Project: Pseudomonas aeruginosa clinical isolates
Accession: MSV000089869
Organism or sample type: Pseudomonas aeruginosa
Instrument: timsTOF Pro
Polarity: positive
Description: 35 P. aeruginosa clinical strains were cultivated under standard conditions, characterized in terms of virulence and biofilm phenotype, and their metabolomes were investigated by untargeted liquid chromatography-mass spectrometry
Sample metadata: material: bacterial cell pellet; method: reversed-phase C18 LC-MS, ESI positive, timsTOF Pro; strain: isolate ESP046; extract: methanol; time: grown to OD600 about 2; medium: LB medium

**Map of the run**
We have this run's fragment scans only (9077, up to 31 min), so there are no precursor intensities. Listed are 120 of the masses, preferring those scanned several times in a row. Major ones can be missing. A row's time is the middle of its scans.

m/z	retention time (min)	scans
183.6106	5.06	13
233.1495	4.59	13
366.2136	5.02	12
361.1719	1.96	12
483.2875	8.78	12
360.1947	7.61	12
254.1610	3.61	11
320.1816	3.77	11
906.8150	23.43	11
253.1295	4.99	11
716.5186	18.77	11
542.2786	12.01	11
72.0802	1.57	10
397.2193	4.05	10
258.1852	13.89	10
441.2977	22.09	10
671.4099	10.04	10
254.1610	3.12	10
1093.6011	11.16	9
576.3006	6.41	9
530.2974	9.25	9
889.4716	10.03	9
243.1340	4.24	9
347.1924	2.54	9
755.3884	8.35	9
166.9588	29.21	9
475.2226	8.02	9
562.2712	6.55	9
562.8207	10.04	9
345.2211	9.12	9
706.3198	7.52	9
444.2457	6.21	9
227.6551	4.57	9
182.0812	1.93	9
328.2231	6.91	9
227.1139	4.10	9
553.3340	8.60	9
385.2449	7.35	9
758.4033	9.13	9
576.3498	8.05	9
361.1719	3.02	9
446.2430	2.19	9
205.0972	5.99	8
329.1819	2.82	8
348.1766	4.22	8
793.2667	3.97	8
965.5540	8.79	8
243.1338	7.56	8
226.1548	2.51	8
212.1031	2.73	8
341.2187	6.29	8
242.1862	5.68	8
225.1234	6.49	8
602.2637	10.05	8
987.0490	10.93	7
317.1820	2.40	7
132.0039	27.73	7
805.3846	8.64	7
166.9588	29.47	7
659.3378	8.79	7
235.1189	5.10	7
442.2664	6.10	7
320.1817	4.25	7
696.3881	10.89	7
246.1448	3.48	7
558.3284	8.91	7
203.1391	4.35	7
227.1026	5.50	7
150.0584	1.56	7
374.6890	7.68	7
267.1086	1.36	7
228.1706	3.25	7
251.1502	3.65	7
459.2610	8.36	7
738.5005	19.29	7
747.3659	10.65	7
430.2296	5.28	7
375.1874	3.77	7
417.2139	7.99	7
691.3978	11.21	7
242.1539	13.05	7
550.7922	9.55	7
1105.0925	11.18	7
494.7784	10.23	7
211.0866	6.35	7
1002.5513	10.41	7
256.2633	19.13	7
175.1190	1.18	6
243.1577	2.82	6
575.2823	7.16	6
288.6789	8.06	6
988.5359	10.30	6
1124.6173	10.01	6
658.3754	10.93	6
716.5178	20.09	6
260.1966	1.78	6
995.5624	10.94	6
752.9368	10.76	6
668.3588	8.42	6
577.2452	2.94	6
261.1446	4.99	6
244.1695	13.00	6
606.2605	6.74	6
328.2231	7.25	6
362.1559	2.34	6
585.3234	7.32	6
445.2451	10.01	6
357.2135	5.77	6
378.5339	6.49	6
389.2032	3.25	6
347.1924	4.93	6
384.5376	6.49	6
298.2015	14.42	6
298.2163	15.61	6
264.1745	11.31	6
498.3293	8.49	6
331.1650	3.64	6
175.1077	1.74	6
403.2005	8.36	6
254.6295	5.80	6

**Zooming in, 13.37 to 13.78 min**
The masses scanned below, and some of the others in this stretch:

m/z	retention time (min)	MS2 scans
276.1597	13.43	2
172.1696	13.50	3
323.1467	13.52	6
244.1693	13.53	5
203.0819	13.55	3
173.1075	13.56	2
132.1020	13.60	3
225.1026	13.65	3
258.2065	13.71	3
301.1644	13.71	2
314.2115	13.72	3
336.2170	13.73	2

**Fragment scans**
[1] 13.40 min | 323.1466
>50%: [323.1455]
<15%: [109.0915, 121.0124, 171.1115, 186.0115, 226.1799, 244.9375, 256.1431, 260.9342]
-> Tentative composition C15H24NaO6+. A better scan would help confirm this.

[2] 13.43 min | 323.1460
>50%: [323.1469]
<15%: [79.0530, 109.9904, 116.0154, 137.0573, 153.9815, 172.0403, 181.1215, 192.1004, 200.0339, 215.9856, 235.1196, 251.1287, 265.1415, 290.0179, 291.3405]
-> Tentative composition C15H24NaO6+. A better scan would help confirm this.

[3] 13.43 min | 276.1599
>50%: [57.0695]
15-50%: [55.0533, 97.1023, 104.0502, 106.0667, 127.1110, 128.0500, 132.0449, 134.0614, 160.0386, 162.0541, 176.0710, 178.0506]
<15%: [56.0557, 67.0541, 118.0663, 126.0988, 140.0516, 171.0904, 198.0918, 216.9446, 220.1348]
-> Peaks explained: 127.1110 C8H15O+, 57.0695 C4H9+. Tentative composition C16H22NO3+.

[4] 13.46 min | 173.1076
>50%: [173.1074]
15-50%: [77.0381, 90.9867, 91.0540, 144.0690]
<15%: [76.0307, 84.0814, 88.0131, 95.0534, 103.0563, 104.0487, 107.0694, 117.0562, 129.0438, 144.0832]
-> Peaks explained: 104.0487 C7H6N+, 91.0540 C7H7+, 77.0381 C6H5+. Tentative composition C11H13N2+.

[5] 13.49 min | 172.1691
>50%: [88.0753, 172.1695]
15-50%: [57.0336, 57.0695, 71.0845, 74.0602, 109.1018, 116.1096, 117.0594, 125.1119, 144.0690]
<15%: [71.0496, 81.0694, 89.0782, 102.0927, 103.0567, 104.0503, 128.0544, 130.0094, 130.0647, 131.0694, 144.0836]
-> Fragment formulas: 88.0753 C4H10NO+, 74.0602 C3H8NO+, 57.0695 C4H9+. Ion C10H22NO+, likely [M+H]+ of C10H21NO; structure open.

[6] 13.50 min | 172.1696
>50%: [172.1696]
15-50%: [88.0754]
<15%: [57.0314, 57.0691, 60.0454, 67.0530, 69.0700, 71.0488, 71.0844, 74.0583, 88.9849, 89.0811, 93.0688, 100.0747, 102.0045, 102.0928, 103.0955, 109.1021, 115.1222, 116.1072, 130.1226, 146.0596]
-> Peaks explained: 116.1072 C6H14NO+, 109.1021 C8H13+, 88.0754 C4H10NO+, 71.0488 C4H7O+, 69.0700 C5H9+, 57.0691 C4H9+. Ion C10H22NO+, likely [M+H]+ of C10H21NO; structure open.
Possible structures for C10H21NO [M+H]+ (probability): Decanamide, CCCCCCCCCC(N)=O (0.38) | none of these (0.62)

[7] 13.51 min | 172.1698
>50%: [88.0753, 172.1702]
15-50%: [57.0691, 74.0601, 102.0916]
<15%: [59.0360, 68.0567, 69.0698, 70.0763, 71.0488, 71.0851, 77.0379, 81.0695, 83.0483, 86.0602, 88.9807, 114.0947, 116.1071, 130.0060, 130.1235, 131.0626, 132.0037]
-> Fragments: 102.0916 C5H12NO+, 88.0753 C4H10NO+. Likely Decanamide, CCCCCCCCCC(N)=O (C10H21NO, [M+H]+).
Possible structures for C10H21NO [M+H]+ (probability): Decanamide, CCCCCCCCCC(N)=O (0.71) | none of these (0.29)

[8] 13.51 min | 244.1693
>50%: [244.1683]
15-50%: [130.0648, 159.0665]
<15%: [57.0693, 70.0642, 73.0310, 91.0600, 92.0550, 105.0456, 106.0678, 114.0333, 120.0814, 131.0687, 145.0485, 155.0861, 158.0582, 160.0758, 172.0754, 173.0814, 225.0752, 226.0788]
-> Peaks explained: 160.0758 C10H10NO+, 130.0648 C9H8N+. Ion C16H22NO+, likely [M+H]+ of C16H21NO; structure open.

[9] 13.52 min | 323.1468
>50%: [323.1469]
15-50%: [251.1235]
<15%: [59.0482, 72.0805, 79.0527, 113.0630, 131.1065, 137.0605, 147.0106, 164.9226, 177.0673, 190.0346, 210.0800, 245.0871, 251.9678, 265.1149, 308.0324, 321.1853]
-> Tentative composition C15H24NaO6+. A better scan would help confirm this.

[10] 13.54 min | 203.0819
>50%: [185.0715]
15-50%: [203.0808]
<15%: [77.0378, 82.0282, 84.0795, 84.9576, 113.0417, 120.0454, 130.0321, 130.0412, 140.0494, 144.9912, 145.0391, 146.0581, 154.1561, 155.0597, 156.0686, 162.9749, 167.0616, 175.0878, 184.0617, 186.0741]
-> Likely Vasicinone, O=c1c2ccccc2nc2n1CCC2O (C11H10N2O2, [M+H]+). A better scan would help confirm this.
Possible structures for C11H10N2O2 [M+H]+ (probability): Vasicinone, O=c1c2ccccc2nc2n1CCC2O (0.83) | none of these (0.17)

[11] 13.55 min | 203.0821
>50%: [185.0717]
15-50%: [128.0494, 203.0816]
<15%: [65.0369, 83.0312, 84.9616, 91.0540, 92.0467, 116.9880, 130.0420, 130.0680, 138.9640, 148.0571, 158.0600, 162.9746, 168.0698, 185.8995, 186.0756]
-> Likely Vasicinone, O=c1c2ccccc2nc2n1CCC2O (C11H10N2O2, [M+H]+). A better scan would help confirm this.
Possible structures for C11H10N2O2 [M+H]+ (probability): Vasicinone, O=c1c2ccccc2nc2n1CCC2O (0.83) | none of these (0.17)

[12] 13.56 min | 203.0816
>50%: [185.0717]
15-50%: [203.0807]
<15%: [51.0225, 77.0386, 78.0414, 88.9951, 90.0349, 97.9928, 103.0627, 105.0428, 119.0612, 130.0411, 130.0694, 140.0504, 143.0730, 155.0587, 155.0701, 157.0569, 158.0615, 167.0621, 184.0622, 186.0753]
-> Assigned product ions: 185.0717 C11H9N2O+, 140.0504 C10H6N+, 119.0612 C7H7N2+, 51.0225 C4H3+. [M+H]+ of C11H10N2O2; best candidate, uncertain: Vasicinone, O=c1c2ccccc2nc2n1CCC2O.
Possible structures for C11H10N2O2 [M+H]+ (probability): Vasicinone, O=c1c2ccccc2nc2n1CCC2O (0.58) | none of these (0.42)

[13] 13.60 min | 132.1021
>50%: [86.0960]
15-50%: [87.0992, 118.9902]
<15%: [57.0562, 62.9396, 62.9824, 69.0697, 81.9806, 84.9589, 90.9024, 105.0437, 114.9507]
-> Ion C6H14NO2+, likely [M+H]+ of C6H13NO2; structure open. A better scan would help confirm this.

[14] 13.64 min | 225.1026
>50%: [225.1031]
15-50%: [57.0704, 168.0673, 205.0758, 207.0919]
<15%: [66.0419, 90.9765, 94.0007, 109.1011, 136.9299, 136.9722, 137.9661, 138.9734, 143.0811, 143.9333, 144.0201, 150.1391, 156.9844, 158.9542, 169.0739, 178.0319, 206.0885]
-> Tentative composition C14H13N2O+.

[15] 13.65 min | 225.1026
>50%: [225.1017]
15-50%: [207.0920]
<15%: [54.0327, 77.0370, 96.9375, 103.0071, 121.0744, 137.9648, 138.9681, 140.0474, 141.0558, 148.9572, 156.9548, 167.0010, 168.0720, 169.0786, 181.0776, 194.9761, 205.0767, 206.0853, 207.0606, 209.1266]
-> Composition C14H13N2O+; not identified further. A better scan would help confirm this.

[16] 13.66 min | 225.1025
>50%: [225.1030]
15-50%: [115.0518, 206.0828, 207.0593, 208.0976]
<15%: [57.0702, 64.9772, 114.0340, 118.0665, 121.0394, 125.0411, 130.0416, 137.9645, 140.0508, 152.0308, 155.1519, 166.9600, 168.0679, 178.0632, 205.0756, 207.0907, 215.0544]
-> Composition C14H13N2O+; not identified further. A better scan would help confirm this.

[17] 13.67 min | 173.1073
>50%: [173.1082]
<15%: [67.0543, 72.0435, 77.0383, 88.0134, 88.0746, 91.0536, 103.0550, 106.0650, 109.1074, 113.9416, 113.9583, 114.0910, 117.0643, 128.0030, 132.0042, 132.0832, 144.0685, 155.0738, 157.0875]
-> Assigned product ions: 106.0650 C7H8N+, 77.0383 C6H5+, 67.0543 C5H7+. Composition C11H13N2+; not identified further.

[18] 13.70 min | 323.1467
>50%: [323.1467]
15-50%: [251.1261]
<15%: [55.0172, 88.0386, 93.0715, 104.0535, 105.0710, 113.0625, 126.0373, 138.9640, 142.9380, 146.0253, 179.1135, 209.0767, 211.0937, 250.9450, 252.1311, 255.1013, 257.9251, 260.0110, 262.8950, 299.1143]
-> Tentative composition C15H24NaO6+.

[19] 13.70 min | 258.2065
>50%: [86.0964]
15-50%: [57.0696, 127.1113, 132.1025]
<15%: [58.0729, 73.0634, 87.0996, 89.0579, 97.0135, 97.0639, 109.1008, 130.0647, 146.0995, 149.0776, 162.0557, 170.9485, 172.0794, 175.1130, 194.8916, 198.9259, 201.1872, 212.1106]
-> Ion C14H28NO3+, likely [M+H]+ of C14H27NO3; structure open. A better scan would help confirm this.
Possible structures for C14H27NO3 [M+H]+ (probability): Leu-C8:0, CCCCCCCC(=O)NC(CC(C)C)C(=O)O (0.09) | 3-methyl-2-(octanoylamino)pentanoic acid, CCCCCCCC(=O)NC(C(=O)O)C(C)CC (in silico) (0.03) | none of these (0.88)

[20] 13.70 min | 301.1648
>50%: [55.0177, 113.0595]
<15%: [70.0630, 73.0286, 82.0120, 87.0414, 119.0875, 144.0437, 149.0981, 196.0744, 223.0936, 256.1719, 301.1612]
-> Ion C15H25O6+, likely [M+H]+ of C15H24O6; structure open. A better scan would help confirm this.
Possible structures for C15H24O6 [M+H]+ (probability): 2-[2-(2-prop-2-enoyloxypropoxy)propoxy]propyl prop-2-enoate, C=CC(=O)OCC(C)OCC(C)OCC(C)OC(=O)C=C (0.27) | C=CC(=O)OCC(C)OCC(C)OC(C)COC(=O)C=C (0.09) | C=CC(=O)OC(C)COCC(C)OCC(C)OC(=O)C=C (0.08) | 3-[3-(3-prop-2-enoyloxypropoxy)propoxy]propyl prop-2-enoate, C=CC(=O)OCCCOCCCOCCCOC(=O)C=C (0.03) | none of these (0.53)

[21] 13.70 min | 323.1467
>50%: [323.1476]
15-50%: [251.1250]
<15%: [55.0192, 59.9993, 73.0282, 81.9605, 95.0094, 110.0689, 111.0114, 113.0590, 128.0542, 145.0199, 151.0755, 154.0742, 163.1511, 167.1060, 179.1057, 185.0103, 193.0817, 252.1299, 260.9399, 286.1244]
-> Assigned ions: 251.1250 C12H20NaO4+, 151.0755 C9H11O2+, 113.0590 C6H9O2+, 95.0094 C3H4NaO2+. Tentative composition C15H24NaO6+.
Possible structures for C15H24O6 [M+Na]+ (probability): 3-[3-(3-prop-2-enoyloxypropoxy)propoxy]propyl prop-2-enoate, C=CC(=O)OCCCOCCCOCCCOC(=O)C=C (0.21) | 2-[2-(2-prop-2-enoyloxypropoxy)propoxy]propyl prop-2-enoate, C=CC(=O)OCC(C)OCC(C)OCC(C)OC(=O)C=C (0.08) | C=CC(=O)OC(C)COCC(C)OCC(C)OC(=O)C=C (0.04) | C=CC(=O)OCCOCC(C)(C)COCCOC(=O)C=C (0.04) | none of these (0.63)

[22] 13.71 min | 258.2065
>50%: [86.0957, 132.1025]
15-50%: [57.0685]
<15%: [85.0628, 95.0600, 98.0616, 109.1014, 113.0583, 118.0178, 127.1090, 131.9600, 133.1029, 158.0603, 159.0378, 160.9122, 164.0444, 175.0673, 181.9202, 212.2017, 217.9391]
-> Ion C14H28NO3+, likely [M+H]+ of C14H27NO3; structure open. Class: Carboxylic acids and derivatives. A better scan would help confirm this.
Possible structures for C14H27NO3 [M+H]+ (probability): Leu-C8:0, CCCCCCCC(=O)NC(CC(C)C)C(=O)O (0.09) | 3-methyl-2-(octanoylamino)pentanoic acid, CCCCCCCC(=O)NC(C(=O)O)C(C)CC (in silico) (0.03) | none of these (0.88)

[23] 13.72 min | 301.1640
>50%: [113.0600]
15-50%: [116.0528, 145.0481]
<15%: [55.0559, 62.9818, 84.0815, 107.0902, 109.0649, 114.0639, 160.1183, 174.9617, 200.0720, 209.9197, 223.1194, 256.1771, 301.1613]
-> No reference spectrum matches. No formula scored well. By mass alone: 113.0600 C6H9O2+, 109.0649 C7H9O+, 84.0815 C5H10N+.

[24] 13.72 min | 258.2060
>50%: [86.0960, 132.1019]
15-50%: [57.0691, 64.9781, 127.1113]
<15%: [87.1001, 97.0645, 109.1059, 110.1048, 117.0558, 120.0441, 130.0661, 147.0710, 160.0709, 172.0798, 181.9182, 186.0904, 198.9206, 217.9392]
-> Ion C14H28NO3+, likely [M+H]+ of C14H27NO3; structure open. A better scan would help confirm this.
Possible structures for C14H27NO3 [M+H]+ (probability): Leu-C8:0, CCCCCCCC(=O)NC(CC(C)C)C(=O)O (0.09) | 3-methyl-2-(octanoylamino)pentanoic acid, CCCCCCCC(=O)NC(C(=O)O)C(C)CC (in silico) (0.03) | none of these (0.88)

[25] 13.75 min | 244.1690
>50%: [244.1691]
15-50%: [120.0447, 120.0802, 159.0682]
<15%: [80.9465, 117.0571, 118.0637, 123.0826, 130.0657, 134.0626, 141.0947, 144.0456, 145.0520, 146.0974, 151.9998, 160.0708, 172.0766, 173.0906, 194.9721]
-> Assigned ions: 172.0766 C11H10NO+, 130.0657 C9H8N+, 120.0802 C8H10N+, 120.0447 C7H6NO+. Tentatively HHQ, CCCCCCCc1cc(=O)c2ccccc2[nH]1 or a related isomer (C16H21NO, [M+H]+).
Possible structures for C16H21NO [M+H]+ (probability): HHQ, CCCCCCCc1cc(=O)c2ccccc2[nH]1 (0.36) | 2-(5-methylhexyl)-1H-quinolin-4-one, CC(C)CCCCc1cc(=O)c2ccccc2[nH]1 (0.06) | none of these (0.58)

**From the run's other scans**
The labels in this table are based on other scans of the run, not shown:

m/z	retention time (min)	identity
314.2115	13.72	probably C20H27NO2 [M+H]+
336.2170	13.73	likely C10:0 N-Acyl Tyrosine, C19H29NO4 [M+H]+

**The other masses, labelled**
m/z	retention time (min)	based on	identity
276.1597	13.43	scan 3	tentatively C16H22NO3+
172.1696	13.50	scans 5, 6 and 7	likely Decanamide, C10H21NO [M+H]+
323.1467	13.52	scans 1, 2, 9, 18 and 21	tentatively C15H24NaO6+
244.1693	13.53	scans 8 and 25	tentatively HHQ or an isomer, C16H21NO [M+H]+
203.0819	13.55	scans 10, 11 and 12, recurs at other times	likely Vasicinone, C11H10N2O2 [M+H]+ (perhaps background, or a peak's tail)
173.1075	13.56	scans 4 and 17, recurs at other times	tentatively C11H13N2+ (perhaps background, or a peak's tail)
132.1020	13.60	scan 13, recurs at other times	probably C6H13NO2 [M+H]+ (perhaps background, or a peak's tail)
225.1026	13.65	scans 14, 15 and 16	tentatively C14H13N2O+
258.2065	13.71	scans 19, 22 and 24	probably C14H27NO3 [M+H]+
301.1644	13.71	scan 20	probably C15H24O6 [M+H]+